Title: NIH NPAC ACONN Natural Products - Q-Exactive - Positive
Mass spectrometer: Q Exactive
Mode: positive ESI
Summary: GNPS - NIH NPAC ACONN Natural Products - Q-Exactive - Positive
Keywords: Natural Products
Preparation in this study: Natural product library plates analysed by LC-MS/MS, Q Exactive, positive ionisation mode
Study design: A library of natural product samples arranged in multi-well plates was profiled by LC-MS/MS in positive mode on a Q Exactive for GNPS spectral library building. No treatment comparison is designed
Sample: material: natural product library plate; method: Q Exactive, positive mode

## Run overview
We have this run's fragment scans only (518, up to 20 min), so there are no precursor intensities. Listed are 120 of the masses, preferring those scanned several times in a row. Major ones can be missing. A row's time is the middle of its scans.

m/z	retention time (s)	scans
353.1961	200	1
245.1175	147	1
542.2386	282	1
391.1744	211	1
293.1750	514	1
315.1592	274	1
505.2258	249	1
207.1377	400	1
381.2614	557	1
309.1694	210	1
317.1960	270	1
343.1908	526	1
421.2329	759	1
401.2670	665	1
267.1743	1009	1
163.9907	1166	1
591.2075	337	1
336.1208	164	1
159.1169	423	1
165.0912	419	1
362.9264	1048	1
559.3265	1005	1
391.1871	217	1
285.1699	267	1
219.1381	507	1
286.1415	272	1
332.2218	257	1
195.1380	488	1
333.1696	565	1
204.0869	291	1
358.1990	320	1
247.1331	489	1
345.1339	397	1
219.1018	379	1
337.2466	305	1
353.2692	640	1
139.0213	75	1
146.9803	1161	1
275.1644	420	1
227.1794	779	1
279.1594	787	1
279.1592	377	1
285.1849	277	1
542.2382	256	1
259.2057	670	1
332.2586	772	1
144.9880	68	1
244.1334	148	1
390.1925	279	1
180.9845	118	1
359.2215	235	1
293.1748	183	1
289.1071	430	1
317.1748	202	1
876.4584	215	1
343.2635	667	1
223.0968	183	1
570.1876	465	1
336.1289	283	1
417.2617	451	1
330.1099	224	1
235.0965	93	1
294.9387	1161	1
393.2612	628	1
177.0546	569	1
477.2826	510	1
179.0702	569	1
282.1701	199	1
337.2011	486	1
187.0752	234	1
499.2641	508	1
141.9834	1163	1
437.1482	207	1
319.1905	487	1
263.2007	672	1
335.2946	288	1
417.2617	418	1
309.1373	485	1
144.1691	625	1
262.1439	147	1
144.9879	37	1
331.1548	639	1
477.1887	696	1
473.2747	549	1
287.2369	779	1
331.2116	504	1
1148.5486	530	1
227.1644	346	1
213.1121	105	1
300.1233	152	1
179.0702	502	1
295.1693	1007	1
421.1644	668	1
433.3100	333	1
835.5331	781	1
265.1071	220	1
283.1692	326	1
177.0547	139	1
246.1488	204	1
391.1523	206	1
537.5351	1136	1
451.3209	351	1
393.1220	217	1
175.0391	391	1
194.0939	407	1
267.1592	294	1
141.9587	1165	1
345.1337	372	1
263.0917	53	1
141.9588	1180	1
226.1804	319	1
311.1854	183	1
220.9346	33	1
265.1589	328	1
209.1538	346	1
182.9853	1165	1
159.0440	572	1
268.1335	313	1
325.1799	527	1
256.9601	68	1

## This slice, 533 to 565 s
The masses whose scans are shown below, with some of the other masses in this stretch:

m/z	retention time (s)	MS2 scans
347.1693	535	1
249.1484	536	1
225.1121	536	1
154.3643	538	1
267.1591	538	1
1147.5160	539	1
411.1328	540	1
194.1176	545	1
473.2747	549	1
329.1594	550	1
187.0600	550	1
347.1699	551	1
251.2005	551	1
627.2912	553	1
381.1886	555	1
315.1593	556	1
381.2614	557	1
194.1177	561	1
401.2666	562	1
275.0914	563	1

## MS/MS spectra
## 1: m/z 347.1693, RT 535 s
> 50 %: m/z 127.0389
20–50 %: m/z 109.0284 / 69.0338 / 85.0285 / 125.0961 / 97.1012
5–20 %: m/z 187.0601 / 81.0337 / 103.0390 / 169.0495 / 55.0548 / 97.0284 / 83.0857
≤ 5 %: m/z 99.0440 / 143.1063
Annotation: Composition C16H27O8+; not identified further. Estimated probability 0.94.
Fragment ions: 55.0548: C4H7+; 69.0338: C4H5O+; 81.0337: C5H5O+; 83.0857: C6H11+; 85.0285: C4H5O2+; 97.0284: C5H5O2+; 97.1012: C7H13+; 99.0440: C5H7O2+; 103.0390: C4H7O3+; 109.0284: C6H5O2+; 125.0961: C8H13O+; 127.0389: C6H7O3+; 143.1063: C8H15O2+; 169.0495: C8H9O4+ (C8H18O4 lost); 187.0601: C8H11O5+ (C8H16O3 lost)

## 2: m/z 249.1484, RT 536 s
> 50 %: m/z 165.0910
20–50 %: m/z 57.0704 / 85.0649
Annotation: Composition C15H21O3+; not identified further. Estimated probability 1.00.
Fragment ions: 57.0704: C4H9+ (C11H12O3 lost); 85.0649: C5H9O+ (C10H12O2 lost); 165.0910: C10H13O2+ (C5H8O lost)

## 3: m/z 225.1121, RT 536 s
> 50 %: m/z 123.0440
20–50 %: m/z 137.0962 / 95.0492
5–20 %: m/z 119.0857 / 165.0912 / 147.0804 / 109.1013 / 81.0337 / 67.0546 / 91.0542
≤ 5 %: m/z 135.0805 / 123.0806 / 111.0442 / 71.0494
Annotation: Composition C12H17O4+; not identified further. Estimated probability 1.00.
Fragment ions: 67.0546: C5H7+ (C7H10O4 lost); 71.0494: C4H7O+ (C8H10O3 lost); 81.0337: C5H5O+ (C7H12O3 lost); 91.0542: C7H7+ (C5H10O4 lost); 95.0492: C6H7O+ (C6H10O3 lost); 109.1013: C8H13+ (C4H4O4 lost); 111.0442: C6H7O2+ (C6H10O2 lost); 119.0857: C9H11+ (C3H6O4 lost); 123.0440: C7H7O2+ (C5H10O2 lost); 123.0806: C8H11O+ (C4H6O3 lost); 135.0805: C9H11O+ (C3H6O3 lost); 137.0962: C9H13O+ (C3H4O3 lost); 147.0804: C10H11O+ (C2H6O3 lost); 165.0912: C10H13O2+ (C2H4O2 lost)

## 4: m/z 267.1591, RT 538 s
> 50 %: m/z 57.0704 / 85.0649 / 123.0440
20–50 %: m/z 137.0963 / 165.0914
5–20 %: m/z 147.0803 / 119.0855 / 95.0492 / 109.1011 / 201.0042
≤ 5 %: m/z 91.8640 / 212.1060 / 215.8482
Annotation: Composition C15H23O4+; not identified further. Estimated probability 0.99. Likely class: Prenol lipids.
Fragment ions: 57.0704: C4H9+; 85.0649: C5H9O+ (C10H14O3 lost); 95.0492: C6H7O+ (C9H16O3 lost); 109.1011: C8H13+ (C7H10O4 lost); 119.0855: C9H11+ (C6H12O4 lost); 123.0440: C7H7O2+ (C8H16O2 lost); 137.0963: C9H13O+ (C6H10O3 lost); 147.0803: C10H11O+ (C5H12O3 lost); 165.0914: C10H13O2+ (C5H10O2 lost)

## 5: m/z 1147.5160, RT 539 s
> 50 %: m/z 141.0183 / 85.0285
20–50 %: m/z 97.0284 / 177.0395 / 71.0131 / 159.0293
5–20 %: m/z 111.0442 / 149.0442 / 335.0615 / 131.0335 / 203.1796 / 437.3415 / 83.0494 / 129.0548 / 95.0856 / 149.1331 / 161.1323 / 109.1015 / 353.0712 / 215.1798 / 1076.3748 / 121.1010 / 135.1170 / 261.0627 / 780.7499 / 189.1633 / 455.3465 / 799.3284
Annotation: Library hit: CC1OC(OC2C(OC3C(OC4C(OC5CCC6(C)C(CCC7(C)C6CC=C6C8CC(C)(C(=O)O)CCC8(C)CCC67C)C5(C)CO)OC(C(=O)O)C(O)C4O)OC(C(=O)O)C(O)C3O)OC(C(=O)O)C(O)C2O)C(O)C(O)C1O; C54H82O26; [M+H]+. No standard was run, so an isomer is possible. Class: Lipids and lipid-like molecules / Prenol lipids.
Fragment ions: 71.0131: C3H3O2+; 83.0494: C5H7O+; 85.0285: C4H5O2+; 95.0856: C7H11+; 97.0284: C5H5O2+; 109.1015: C8H13+; 111.0442: C6H7O2+; 121.1010: C9H13+; 129.0548: C6H9O3+; 131.0335: C5H7O4+; 135.1170: C10H15+; 141.0183: C6H5O4+; 149.0442: C5H9O5+; 149.1331: C11H17+; 159.0293: C6H7O5+; 161.1323: C12H17+; 177.0395: C6H9O6+; 189.1633: C14H21+; 203.1796: C15H23+; 215.1798: C16H23+; 335.0615: C12H15O11+; 353.0712: C12H17O12+; 437.3415: C30H45O2+

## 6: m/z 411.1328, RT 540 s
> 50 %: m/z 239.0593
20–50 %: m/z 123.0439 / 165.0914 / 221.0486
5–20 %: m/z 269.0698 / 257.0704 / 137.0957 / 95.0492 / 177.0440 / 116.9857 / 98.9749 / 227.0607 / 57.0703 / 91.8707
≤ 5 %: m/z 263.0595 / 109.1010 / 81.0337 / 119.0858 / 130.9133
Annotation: By mass alone: 165.0914 C10H13O2+, 137.0957 C9H13O+, 123.0439 C7H7O2+, 95.0492 C6H7O+, 57.0703 C4H9+. Candidate ion formulas, none certain: C17H23N4O6S+ 0.18.

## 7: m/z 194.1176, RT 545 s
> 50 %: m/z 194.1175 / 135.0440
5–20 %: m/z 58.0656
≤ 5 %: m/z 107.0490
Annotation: [M]+ of C11H16NO2; best candidate, uncertain: (4-carboxyphenyl)methyl-trimethylazanium, C[N+](C)(C)Cc1ccc(C(=O)O)cc1. Estimated probability 0.58.
Structure candidates for C11H16NO2 [M]+, most likely first: (4-carboxyphenyl)methyl-trimethylazanium, C[N+](C)(C)Cc1ccc(C(=O)O)cc1: 58%; (3-carboxyphenyl)methyl-trimethylazanium, C[N+](C)(C)Cc1cccc(C(=O)O)c1: 6%; other: 36%
Fragment ions: 58.0656: C3H8N+ (C8H8O2 lost); 107.0490: C7H7O+ (C4H9NO lost); 135.0440: C8H7O2+ (C3H9N lost); 194.1175: precursor

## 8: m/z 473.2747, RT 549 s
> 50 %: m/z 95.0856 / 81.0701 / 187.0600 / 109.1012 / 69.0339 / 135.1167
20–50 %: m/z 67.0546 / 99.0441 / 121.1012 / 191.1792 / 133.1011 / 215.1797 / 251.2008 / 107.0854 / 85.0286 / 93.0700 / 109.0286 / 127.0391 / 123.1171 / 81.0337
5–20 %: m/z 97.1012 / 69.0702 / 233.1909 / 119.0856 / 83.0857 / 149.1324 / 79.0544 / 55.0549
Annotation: Tentative composition C24H41O9+. Estimated probability 0.63.
Fragment ions: 55.0549: C4H7+; 67.0546: C5H7+; 69.0339: C4H5O+; 69.0702: C5H9+; 79.0544: C6H7+; 81.0337: C5H5O+; 81.0701: C6H9+; 83.0857: C6H11+; 85.0286: C4H5O2+; 93.0700: C7H9+; 95.0856: C7H11+; 97.1012: C7H13+; 99.0441: C5H7O2+; 107.0854: C8H11+; 109.0286: C6H5O2+; 109.1012: C8H13+; 119.0856: C9H11+; 121.1012: C9H13+; 123.1171: C9H15+; 127.0391: C6H7O3+; 133.1011: C10H13+; 135.1167: C10H15+; 149.1324: C11H17+; 187.0600: C8H11O5+; 191.1792: C14H23+; 215.1797: C16H23+; 233.1909: C16H25O+; 251.2008: C16H27O2+

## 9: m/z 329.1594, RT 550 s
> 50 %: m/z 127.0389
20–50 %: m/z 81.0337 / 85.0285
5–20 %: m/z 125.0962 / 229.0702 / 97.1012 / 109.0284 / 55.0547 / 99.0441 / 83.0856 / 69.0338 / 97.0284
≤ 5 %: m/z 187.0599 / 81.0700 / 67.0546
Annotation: Composition C16H25O7+; not identified further. Estimated probability 0.94.
Fragment ions: 55.0547: C4H7+; 67.0546: C5H7+; 69.0338: C4H5O+; 81.0337: C5H5O+; 81.0700: C6H9+; 83.0856: C6H11+; 85.0285: C4H5O2+; 97.0284: C5H5O2+; 97.1012: C7H13+; 99.0441: C5H7O2+; 109.0284: C6H5O2+; 125.0962: C8H13O+; 127.0389: C6H7O3+; 187.0599: C8H11O5+ (C8H14O2 lost); 229.0702: C10H13O6+ (C6H12O lost)

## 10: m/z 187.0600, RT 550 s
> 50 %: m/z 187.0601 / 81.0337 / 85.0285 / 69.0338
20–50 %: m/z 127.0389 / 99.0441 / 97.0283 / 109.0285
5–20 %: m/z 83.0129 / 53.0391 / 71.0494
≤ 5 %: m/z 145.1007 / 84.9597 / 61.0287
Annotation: Composition C8H11O5+; not identified further. Estimated probability 1.00.
Fragment ions: 53.0391: C4H5+ (C4H6O5 lost); 61.0287: C2H5O2+ (C6H6O3 lost); 69.0338: C4H5O+ (C4H6O4 lost); 71.0494: C4H7O+ (C4H4O4 lost); 81.0337: C5H5O+ (C3H6O4 lost); 83.0129: C4H3O2+ (C4H8O3 lost); 85.0285: C4H5O2+ (C4H6O3 lost); 97.0283: C5H5O2+ (C3H6O3 lost); 99.0441: C5H7O2+ (C3H4O3 lost); 109.0285: C6H5O2+ (C2H6O3 lost); 127.0389: C6H7O3+ (C2H4O2 lost); 187.0601: precursor

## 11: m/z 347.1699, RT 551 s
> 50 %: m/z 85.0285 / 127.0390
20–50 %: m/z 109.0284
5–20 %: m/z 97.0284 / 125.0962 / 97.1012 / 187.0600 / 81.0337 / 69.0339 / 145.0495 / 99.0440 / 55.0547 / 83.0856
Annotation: Composition C16H27O8+; not identified further. Estimated probability 0.94.
Fragment ions: 55.0547: C4H7+; 69.0339: C4H5O+; 81.0337: C5H5O+; 83.0856: C6H11+; 85.0285: C4H5O2+; 97.0284: C5H5O2+; 97.1012: C7H13+; 99.0440: C5H7O2+; 109.0284: C6H5O2+; 125.0962: C8H13O+; 127.0390: C6H7O3+; 145.0495: C6H9O4+; 187.0600: C8H11O5+ (C8H16O3 lost)

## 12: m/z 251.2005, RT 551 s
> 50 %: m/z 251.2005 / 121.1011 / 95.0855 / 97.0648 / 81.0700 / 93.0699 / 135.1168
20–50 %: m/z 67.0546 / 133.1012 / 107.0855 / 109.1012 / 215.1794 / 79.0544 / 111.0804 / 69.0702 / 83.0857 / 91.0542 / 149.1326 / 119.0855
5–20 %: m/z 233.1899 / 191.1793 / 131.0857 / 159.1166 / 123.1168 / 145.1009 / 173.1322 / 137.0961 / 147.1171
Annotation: Composition C16H27O2+; not identified further. Estimated probability 1.00.
Fragment ions: 67.0546: C5H7+ (C11H20O2 lost); 69.0702: C5H9+ (C11H18O2 lost); 79.0544: C6H7+ (C10H20O2 lost); 81.0700: C6H9+ (C10H18O2 lost); 83.0857: C6H11+ (C10H16O2 lost); 91.0542: C7H7+ (C9H20O2 lost); 93.0699: C7H9+ (C9H18O2 lost); 95.0855: C7H11+ (C9H16O2 lost); 97.0648: C6H9O+ (C10H18O lost); 107.0855: C8H11+ (C8H16O2 lost); 109.1012: C8H13+ (C8H14O2 lost); 111.0804: C7H11O+ (C9H16O lost); 119.0855: C9H11+ (C7H16O2 lost); 121.1011: C9H13+ (C7H14O2 lost); 123.1168: C9H15+ (C7H12O2 lost); 131.0857: C10H11+; 133.1012: C10H13+ (C6H14O2 lost); 135.1168: C10H15+ (C6H12O2 lost); 137.0961: C9H13O+ (C7H14O lost); 147.1171: C11H15+ (C5H12O2 lost); 149.1326: C11H17+ (C5H10O2 lost); 173.1322: C13H17+; 191.1793: C14H23+ (C2H4O2 lost); 215.1794: C16H23+ (2 H2O lost); 233.1899: C16H25O+ (H2O lost); 251.2005: precursor

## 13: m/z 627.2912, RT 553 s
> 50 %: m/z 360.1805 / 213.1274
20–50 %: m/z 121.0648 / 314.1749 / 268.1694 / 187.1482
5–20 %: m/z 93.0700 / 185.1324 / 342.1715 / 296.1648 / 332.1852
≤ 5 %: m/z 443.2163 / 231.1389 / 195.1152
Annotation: Composition C33H43N2O10+; not identified further. Estimated probability 0.97. Likely class: Carboxylic acids and derivatives.
Fragment ions: 93.0700: C7H9+; 121.0648: C8H9O+; 185.1324: C14H17+; 187.1482: C14H19+; 213.1274: C15H17O+; 231.1389: C15H19O2+; 268.1694: C18H22NO+; 296.1648: C19H22NO2+; 314.1749: C19H24NO3+; 332.1852: C19H26NO4+; 342.1715: C23H22N2O+•; 360.1805: C20H26NO5+; 443.2163: C24H31N2O6+ (C9H12O4 lost)

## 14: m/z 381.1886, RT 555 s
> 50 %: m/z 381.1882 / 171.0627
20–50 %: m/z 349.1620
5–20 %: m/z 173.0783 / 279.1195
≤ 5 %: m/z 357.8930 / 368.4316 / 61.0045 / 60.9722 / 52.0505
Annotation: Tentative composition C18H30NaO7+. Estimated probability 0.69.
Fragment ions: 171.0627: C6H12NaO4+; 173.0783: C6H14NaO4+; 279.1195: C13H20NaO5+ (C5H10O2 lost); 349.1620: C17H26NaO6+ (CH4O lost); 381.1882: precursor

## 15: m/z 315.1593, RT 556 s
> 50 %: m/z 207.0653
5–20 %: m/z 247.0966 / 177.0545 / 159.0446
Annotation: Level 3: related to the [M+H-H2O]+ ion of 10-(4-hydroxy-6-methoxy-7-methyl-3-oxo-1H-2-benzofuran-5-yl)-4,8-dimethyldeca-4,8-dienoic acid, COc1c(C)c2c(c(O)c1CC=C(C)CCC=C(C)CCC(=O)O)C(=O)OC2, with -C3H4O (-56.0262 Da). 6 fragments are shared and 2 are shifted. That gives C19H23O4+. Treat the relationship as a lead only.
Fragment ions: 159.0446: C10H7O2+ (C9H16O2 lost); 177.0545: C10H9O3+ (C9H14O lost); 207.0653: C11H11O4+ (C8H12 lost); 247.0966: C14H15O4+ (C5H8 lost)

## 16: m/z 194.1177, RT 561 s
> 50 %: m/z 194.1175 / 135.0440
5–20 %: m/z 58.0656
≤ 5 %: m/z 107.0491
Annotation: [M]+ of C11H16NO2; best candidate, uncertain: (4-carboxyphenyl)methyl-trimethylazanium, C[N+](C)(C)Cc1ccc(C(=O)O)cc1. Estimated probability 0.58.
Structure candidates for C11H16NO2 [M]+, most likely first: (4-carboxyphenyl)methyl-trimethylazanium, C[N+](C)(C)Cc1ccc(C(=O)O)cc1: 58%; (3-carboxyphenyl)methyl-trimethylazanium, C[N+](C)(C)Cc1cccc(C(=O)O)c1: 6%; other: 36%
Fragment ions: 58.0656: C3H8N+ (C8H8O2 lost); 107.0491: C7H7O+ (C4H9NO lost); 135.0440: C8H7O2+ (C3H9N lost); 194.1175: precursor

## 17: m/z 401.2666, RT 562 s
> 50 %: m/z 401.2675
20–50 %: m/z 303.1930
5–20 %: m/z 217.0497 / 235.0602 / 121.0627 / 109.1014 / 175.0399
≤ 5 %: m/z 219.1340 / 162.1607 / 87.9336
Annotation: Ion C23H38NaO4+, likely [M+Na]+ of C23H38O4; structure open.

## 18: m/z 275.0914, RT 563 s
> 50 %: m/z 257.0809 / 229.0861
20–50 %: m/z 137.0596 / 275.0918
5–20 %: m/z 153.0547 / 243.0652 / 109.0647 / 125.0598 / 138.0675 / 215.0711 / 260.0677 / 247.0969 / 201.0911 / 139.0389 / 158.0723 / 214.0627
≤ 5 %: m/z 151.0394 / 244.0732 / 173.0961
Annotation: Ion C15H15O5+, likely [M+H]+ of C15H14O5; structure open. Estimated probability 0.88.
Fragment ions: 109.0647: C7H9O+ (C8H6O4 lost); 125.0598: C7H9O2+ (C8H6O3 lost); 137.0596: C8H9O2+ (C7H6O3 lost); 139.0389: C7H7O3+ (C8H8O2 lost); 151.0394: C8H7O3+ (C7H8O2 lost); 153.0547: C8H9O3+ (C7H6O2 lost); 173.0961: C12H13O+ (C3H2O4 lost); 201.0911: C13H13O2+ (C2H2O3 lost); 215.0711: C13H11O3+ (C2H4O2 lost); 229.0861: C14H13O3+ (CH2O2 lost); 243.0652: C14H11O4+ (CH4O lost); 247.0969: C14H15O4+ (CO lost); 257.0809: C15H13O4+ (H2O lost); 275.0918: precursor

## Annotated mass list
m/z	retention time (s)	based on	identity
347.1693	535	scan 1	C16H27O8+
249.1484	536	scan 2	C15H21O3+
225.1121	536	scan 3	C12H17O4+
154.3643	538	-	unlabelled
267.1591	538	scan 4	C15H23O4+
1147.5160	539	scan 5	putatively CC1OC(OC2C(OC3C(OC4C(OC5CCC6(C)C(CCC7(C)C6CC=C6C8CC(C)(C(=O)O)CCC8(C)CCC67C)C5(C)CO)OC(C(=O)O)C(O)C4O)OC(C(=O)O)C(O)C3O)OC(C(=O)O)C(O)C2O)C(O)C(O)C1O or an isomer, C54H82O26 [M+H]+
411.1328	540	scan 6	unlabelled
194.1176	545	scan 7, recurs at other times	tentatively (4-carboxyphenyl)methyl-trimethylazanium, C11H16NO2 [M]+, usually a lab contaminant (perhaps background, or a peak's tail)
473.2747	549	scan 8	tentatively C24H41O9+
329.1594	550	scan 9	C16H25O7+
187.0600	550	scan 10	C8H11O5+
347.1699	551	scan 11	C16H27O8+
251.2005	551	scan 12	C16H27O2+
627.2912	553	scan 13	C33H43N2O10+
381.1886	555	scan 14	tentatively C18H30NaO7+
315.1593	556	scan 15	C19H23O4+
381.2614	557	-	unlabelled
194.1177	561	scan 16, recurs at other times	tentatively (4-carboxyphenyl)methyl-trimethylazanium, C11H16NO2 [M]+, usually a lab contaminant (perhaps background, or a peak's tail)
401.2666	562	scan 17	probably C23H38O4 [M+Na]+
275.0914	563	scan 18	probably C15H14O5 [M+H]+